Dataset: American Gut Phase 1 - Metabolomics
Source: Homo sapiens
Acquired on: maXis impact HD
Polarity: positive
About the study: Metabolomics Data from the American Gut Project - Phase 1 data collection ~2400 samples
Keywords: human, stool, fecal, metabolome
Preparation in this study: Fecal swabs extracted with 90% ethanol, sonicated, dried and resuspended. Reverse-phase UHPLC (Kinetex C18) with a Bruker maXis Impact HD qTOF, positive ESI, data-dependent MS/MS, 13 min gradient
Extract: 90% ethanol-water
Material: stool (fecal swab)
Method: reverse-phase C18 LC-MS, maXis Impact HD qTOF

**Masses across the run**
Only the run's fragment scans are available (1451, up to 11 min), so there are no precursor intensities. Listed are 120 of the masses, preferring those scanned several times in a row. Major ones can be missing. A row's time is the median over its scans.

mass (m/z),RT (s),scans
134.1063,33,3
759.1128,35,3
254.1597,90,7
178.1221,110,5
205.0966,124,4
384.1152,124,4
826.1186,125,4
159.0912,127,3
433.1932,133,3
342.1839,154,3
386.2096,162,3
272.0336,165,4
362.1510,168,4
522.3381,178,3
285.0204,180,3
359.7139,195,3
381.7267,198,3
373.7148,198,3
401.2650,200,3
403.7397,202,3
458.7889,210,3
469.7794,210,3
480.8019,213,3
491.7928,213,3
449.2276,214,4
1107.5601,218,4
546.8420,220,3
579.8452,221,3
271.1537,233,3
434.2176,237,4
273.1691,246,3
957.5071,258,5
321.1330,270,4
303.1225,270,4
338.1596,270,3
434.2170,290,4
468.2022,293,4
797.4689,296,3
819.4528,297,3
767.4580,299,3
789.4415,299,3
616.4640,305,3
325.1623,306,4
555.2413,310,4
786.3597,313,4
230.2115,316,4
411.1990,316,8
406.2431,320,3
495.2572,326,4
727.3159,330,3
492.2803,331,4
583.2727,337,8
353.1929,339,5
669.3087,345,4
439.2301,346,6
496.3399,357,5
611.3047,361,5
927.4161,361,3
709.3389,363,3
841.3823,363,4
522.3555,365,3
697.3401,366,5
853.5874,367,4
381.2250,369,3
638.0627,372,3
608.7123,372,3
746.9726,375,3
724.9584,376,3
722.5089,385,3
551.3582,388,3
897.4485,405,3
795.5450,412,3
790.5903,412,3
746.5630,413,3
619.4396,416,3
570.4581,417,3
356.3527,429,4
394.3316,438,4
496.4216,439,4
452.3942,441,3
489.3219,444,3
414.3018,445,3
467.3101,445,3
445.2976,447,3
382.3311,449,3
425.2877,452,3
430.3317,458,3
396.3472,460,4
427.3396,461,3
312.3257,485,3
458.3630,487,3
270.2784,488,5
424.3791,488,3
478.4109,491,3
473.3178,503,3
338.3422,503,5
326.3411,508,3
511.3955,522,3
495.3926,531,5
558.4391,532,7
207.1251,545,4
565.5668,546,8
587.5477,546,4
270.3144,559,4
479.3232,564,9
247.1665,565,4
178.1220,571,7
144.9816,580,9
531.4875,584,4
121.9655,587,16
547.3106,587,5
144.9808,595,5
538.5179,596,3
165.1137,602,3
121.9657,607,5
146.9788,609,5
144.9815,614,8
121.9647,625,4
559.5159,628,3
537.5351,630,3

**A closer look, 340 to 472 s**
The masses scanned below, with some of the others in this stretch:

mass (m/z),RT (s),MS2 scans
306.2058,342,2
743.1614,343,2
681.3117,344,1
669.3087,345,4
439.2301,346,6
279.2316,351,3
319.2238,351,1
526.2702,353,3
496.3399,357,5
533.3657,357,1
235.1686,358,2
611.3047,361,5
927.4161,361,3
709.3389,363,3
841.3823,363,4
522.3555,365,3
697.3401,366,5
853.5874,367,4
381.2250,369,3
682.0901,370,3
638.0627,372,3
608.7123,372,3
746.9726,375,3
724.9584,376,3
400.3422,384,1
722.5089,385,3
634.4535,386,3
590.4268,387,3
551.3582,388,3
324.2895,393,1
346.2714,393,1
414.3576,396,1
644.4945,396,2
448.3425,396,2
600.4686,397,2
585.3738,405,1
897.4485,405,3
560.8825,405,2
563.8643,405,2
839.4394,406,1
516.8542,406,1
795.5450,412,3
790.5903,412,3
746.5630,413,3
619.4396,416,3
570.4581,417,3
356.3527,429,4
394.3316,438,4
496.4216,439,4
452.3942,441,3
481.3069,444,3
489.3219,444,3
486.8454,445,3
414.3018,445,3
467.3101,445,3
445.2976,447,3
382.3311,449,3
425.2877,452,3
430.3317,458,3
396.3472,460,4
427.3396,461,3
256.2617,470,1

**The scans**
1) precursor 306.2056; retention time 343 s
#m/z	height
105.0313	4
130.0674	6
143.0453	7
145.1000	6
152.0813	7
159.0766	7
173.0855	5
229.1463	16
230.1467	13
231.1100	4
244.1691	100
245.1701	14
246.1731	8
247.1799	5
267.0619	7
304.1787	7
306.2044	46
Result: Likely formula C18H27NO3 ([M+H]+, ion C18H28NO3+). This scan alone may not settle the call. (p = 0.83).
Peak formulas, by exact mass:
  145.1000 = C11H13+
  229.1463 = C15H19NO+•
  244.1691 = C16H22NO+ (C2H6O2 lost)
  306.2044 = C18H28NO3+ precursor
Candidates for C18H27NO3 [M+H]+, with the chance of each:
  Droxypropine, CCC(=O)C1(c2ccccc2)CCN(CCOCCO)CC1: 38%
  something else: 62%

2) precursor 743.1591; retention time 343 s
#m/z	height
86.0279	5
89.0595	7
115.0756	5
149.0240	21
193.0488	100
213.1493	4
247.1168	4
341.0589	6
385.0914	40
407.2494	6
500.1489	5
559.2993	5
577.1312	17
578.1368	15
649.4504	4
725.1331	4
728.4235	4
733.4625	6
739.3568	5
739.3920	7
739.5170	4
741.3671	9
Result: Ion formula probably C38H31O16+. (p = 0.80).
Peak formulas, by exact mass:
  89.0595 = C4H9O2+
  115.0756 = C6H11O2+
  193.0488 = C10H9O4+
  385.0914 = C20H17O8+
  577.1312 = C30H25O12+
  578.1368 = C37H22O7+•
Candidates for C38H30O16 [M+H]+, with the chance of each:
  O=C(O)c1ccc(C(=O)OCCOC(=O)c2ccc(C(=O)OCCOC(=O)c3ccc(C(=O)OCCOC(=O)c4ccc(C(=O)O)cc4)cc3)cc2)cc1: 35%
  something else: 65%

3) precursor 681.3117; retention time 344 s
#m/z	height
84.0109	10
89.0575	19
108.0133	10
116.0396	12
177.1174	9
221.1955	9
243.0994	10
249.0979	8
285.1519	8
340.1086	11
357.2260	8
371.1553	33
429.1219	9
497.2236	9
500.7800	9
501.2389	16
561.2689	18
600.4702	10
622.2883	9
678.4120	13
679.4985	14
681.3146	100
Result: Formula only (level 4): C37H41FN8O2S, [M+H]+.
Peak formulas, by exact mass:
  84.0109 = C3HFN2+•
  249.0979 = C14H16FNS+•
  285.1519 = C18H20FNO+•
  340.1086 = C21H14N3O2+
  622.2883 = C36H39FN6OS+•
  681.3146 = C37H42FN8O2S+ precursor

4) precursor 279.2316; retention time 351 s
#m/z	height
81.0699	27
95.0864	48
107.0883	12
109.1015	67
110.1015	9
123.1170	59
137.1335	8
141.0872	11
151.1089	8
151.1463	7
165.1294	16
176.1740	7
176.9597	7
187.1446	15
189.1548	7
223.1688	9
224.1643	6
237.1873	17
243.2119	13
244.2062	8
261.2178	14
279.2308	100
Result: Ion formula C18H31O2+; adduct and structure open.

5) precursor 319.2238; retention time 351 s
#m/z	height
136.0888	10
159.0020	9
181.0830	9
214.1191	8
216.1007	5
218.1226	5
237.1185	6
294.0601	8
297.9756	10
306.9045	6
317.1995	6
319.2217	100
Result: Ion formula probably C18H32NaO3+. This scan alone may not settle the call.

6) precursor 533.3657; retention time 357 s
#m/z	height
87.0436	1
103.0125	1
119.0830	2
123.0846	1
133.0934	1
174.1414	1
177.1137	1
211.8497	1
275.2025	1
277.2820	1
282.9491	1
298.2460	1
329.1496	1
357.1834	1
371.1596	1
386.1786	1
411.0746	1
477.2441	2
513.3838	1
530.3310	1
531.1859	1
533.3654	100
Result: Ion formula probably C32H53O4S+. This scan alone may not settle the call.

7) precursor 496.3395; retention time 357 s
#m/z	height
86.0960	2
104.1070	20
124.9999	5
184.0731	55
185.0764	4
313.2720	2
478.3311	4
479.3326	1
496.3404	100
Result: Fragments are those of a lysophosphatidylcholine. Mass fits LPC 16:0, C24H50NO7P, as [M+H]+.
Peak formulas, by exact mass:
  104.1070 = C5H14NO+
  124.9999 = C2H6O4P+
  184.0731 = C5H15NO4P+
  496.3404 = C24H51NO7P+ precursor

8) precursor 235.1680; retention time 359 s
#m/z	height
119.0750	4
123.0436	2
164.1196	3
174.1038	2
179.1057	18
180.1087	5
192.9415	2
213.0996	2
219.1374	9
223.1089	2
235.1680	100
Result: Likely 3,5-Ditert-butyl-4-hydroxybenzaldehyde, CC(C)(C)c1cc(C=O)cc(C(C)(C)C)c1O (C15H22O2, [M+H]+). (p = 0.86).
Peak formulas, by exact mass:
  123.0436 = C7H7O2+
  164.1196 = C11H16O+•
  179.1057 = C11H15O2+ from *c1cc(C=O)cc(C(C)(C)C)c1O
  219.1374 = C14H19O2+ (CH4 lost)
  235.1680 = C15H23O2+ precursor
Candidates for C15H22O2 [M+H]+, with the chance of each:
  3,5-Ditert-butyl-4-hydroxybenzaldehyde, CC(C)(C)c1cc(C=O)cc(C(C)(C)C)c1O: 86%
  3,5-Di-tert-butylsalicylaldehyde, CC(C)(C)c1cc(C=O)c(O)c(C(C)(C)C)c1: 5%
  something else: 9%

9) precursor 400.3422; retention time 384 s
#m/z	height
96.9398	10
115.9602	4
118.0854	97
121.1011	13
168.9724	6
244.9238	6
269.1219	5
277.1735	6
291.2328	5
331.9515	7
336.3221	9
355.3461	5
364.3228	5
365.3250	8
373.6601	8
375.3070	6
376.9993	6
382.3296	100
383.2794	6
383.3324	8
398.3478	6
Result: Ion formula C23H46NO4+; adduct and structure open. (p = 1.00).
Peak formulas, by exact mass:
  118.0854 = C5H12NO2+
  121.1011 = C9H13+
  382.3296 = C23H44NO3+ (H2O lost)

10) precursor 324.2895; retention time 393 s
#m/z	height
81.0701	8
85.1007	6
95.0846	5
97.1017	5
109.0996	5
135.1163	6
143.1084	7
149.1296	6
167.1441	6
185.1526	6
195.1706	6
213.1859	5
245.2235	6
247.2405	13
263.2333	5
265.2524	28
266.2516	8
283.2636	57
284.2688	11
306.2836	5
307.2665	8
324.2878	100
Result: Ion formula probably C20H38NO2+. (p = 0.64).
Peak formulas, by exact mass:
  81.0701 = C6H9+
  85.1007 = C6H13+
  95.0846 = C7H11+
  97.1017 = C7H13+
  135.1163 = C10H15+
  185.1526 = C11H21O2+
  247.2405 = C18H31+ (C2H7NO2 lost)
  265.2524 = C18H33O+ (C2H5NO lost)
  283.2636 = C18H35O2+ (C2H3N lost)
  324.2878 = C20H38NO2+ precursor

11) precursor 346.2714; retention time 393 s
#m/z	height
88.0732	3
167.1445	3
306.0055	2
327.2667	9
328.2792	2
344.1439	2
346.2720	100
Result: Ion formula C20H37NNaO2+; adduct and structure open. This ion alone may not settle the call.

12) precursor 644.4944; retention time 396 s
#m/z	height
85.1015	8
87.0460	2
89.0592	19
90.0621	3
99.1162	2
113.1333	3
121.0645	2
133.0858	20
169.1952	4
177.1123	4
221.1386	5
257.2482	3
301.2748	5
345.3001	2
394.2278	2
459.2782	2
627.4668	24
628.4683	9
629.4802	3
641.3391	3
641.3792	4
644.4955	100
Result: Ion formula C32H70NO11+; adduct and structure open. (p = 0.98). Likely class: Organooxygen compounds.
Peak formulas, by exact mass:
  85.1015 = C6H13+
  89.0592 = C4H9O2+
  99.1162 = C7H15+
  121.0645 = C8H9O+
  133.0858 = C6H13O3+
  169.1952 = C12H25+
  177.1123 = C8H17O4+
  221.1386 = C10H21O5+
  301.2748 = C21H35N+•
  345.3001 = C20H41O4+
  459.2782 = C20H43O11+
  627.4668 = C32H67O11+ (NH3 lost)
  644.4955 = C32H70NO11+ precursor

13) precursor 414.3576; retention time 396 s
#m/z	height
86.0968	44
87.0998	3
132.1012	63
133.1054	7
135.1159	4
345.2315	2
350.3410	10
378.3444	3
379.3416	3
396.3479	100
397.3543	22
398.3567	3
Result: Ion formula C24H48NO4+; adduct and structure open. (p = 1.00). Likely class: Carboxylic acids and derivatives.
Peak formulas, by exact mass:
  86.0968 = C5H12N+
  132.1012 = C6H14NO2+
  350.3410 = C23H44NO+ (CH2O2 + H2O lost)
  396.3479 = C24H46NO3+ (H2O lost)

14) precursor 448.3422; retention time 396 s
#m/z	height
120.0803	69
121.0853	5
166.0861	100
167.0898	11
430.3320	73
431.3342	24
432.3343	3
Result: Ion formula C27H46NO4+; adduct and structure open. (p = 1.00). Likely class: Carboxylic acids and derivatives.
Peak formulas, by exact mass:
  120.0803 = C8H10N+
  166.0861 = C9H12NO2+
  430.3320 = C27H44NO3+ (H2O lost)

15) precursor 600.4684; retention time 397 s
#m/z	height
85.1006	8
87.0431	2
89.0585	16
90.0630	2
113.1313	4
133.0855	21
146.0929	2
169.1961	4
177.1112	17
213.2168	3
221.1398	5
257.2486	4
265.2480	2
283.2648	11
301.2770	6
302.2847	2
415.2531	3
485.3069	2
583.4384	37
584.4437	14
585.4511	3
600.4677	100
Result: Tentatively Polidocanol, CCCCCCCCCCCCOCCOCCOCCOCCOCCOCCOCCOCCOCCO or a related isomer (C30H62O10, [M+NH4]+). (p = 0.53). Likely class: Organooxygen compounds.
Peak formulas, by exact mass:
  85.1006 = C6H13+
  87.0431 = C4H7O2+
  89.0585 = C4H9O2+
  113.1313 = C8H17+
  133.0855 = C6H13O3+
  177.1112 = C8H17O4+
  221.1398 = C13H19NO2+•
  301.2770 = C21H35N+•
  302.2847 = C21H36N+
  415.2531 = C18H39O10+
  583.4384 = C30H63O10+ (NH3 lost)
  600.4677 = C30H66NO10+ precursor

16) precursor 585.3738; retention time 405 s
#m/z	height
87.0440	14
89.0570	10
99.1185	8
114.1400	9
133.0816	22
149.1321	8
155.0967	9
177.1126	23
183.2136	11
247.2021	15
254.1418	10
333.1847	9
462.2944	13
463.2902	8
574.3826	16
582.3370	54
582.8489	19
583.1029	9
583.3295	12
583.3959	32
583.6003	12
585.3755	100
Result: By mass alone: 149.1321 C11H17+, 87.0440 C4H7O2+.

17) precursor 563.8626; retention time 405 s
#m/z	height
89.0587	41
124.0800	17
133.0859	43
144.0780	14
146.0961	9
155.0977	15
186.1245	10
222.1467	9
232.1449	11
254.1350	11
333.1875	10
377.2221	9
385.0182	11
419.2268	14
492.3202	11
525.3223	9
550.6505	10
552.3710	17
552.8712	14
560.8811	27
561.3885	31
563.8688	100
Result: By mass alone: 146.0961 C10H12N+, 133.0859 C6H13O3+, 89.0587 C4H9O2+.

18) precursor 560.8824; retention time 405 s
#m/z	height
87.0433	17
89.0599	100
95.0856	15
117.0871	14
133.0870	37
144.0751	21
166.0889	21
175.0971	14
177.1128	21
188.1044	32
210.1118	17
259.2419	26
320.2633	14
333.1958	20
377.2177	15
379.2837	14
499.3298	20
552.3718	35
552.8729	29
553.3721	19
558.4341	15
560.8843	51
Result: By mass alone: 95.0856 C7H11+, 89.0599 C4H9O2+, 87.0433 C4H7O2+.

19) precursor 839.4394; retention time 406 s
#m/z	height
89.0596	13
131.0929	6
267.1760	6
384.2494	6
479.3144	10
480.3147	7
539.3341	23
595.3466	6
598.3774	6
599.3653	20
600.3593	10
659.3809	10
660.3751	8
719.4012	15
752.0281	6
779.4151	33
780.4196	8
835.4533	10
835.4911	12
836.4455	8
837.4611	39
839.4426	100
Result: Ion formula probably C41H68NaO16+.

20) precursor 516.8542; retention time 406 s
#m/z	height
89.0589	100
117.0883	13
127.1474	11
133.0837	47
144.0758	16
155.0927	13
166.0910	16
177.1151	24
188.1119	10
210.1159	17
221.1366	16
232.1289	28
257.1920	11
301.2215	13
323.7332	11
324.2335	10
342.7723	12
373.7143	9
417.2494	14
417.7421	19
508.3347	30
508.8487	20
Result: By mass alone: 144.0758 C5H10N3O2+, 127.1474 C9H19+, 89.0589 C4H9O2+.

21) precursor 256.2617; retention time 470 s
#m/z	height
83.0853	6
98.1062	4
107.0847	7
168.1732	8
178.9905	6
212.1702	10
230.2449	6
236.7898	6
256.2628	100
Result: Ion formula probably C16H34NO+. This scan alone may not settle the call.

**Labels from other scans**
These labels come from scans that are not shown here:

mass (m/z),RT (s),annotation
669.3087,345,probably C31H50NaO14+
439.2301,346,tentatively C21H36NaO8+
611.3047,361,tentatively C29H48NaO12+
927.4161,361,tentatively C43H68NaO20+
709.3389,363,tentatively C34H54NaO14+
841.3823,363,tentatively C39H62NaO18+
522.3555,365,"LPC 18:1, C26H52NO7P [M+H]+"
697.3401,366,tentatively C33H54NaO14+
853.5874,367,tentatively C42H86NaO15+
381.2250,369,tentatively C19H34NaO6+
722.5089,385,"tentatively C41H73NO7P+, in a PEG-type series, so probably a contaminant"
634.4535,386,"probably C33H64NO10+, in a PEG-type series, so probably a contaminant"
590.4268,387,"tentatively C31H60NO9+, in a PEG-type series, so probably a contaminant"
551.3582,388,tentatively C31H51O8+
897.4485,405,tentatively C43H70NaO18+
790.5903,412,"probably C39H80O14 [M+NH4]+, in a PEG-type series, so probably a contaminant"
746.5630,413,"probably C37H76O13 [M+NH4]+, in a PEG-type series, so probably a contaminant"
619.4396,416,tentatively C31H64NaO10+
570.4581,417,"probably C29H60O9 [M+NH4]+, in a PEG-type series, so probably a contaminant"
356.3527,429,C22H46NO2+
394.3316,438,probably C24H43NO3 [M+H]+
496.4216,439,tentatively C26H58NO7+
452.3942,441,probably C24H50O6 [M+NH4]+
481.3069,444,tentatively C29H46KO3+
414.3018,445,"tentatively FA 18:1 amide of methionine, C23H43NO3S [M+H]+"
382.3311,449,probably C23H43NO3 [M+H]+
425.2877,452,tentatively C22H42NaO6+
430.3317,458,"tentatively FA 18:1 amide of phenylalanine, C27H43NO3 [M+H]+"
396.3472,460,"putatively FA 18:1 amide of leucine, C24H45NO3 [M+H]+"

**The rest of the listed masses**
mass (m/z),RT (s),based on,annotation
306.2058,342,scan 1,probably C18H27NO3 [M+H]+
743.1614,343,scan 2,tentatively C38H31O16+
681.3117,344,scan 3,probably C37H41FN8O2S [M+H]+
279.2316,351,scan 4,probably C18H31O2+
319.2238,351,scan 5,tentatively C18H32NaO3+
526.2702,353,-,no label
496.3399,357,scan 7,"LPC 16:0, C24H50NO7P [M+H]+"
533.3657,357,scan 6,tentatively C32H53O4S+
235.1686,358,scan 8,"likely 3,5-Ditert-butyl-4-hydroxybenzaldehyde, C15H22O2 [M+H]+, usually a lab contaminant"
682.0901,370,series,"probably an ethoxylated polymer, in a series with steps of C2H4O"
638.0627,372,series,"probably an ethoxylated polymer, in a series with steps of C2H4O"
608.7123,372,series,"probably an ethoxylated polymer, in a series with steps of C2H4O"
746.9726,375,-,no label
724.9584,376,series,"probably an ethoxylated polymer, in a series with steps of C2H4O"
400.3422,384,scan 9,C23H46NO4+
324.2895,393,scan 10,tentatively C20H38NO2+
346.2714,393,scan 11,probably C20H37NNaO2+
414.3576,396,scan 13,C24H48NO4+
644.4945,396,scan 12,"C32H70NO11+, in a PEG-type series, so probably a contaminant"
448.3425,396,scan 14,C27H46NO4+
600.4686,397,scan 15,"tentatively Polidocanol or an isomer, C30H62O10 [M+NH4]+, usually a lab contaminant"
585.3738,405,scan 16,no label
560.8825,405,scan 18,no label
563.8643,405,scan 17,no label
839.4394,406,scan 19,tentatively C41H68NaO16+
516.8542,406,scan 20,no label
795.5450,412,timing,"probably [M+Na]+ of the molecule that gives 790.5903 (C39H80O14), in a PEG-type series, so probably a contaminant"
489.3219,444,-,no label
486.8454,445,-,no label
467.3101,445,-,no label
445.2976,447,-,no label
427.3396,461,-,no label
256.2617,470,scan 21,tentatively C16H34NO+

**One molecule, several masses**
- At 412 s, 2 masses probably come from one molecule, C39H80O14, in a PEG-type series, so probably a contaminant: 790.5903 [M+NH4]+ and 795.5450 [M+Na]+.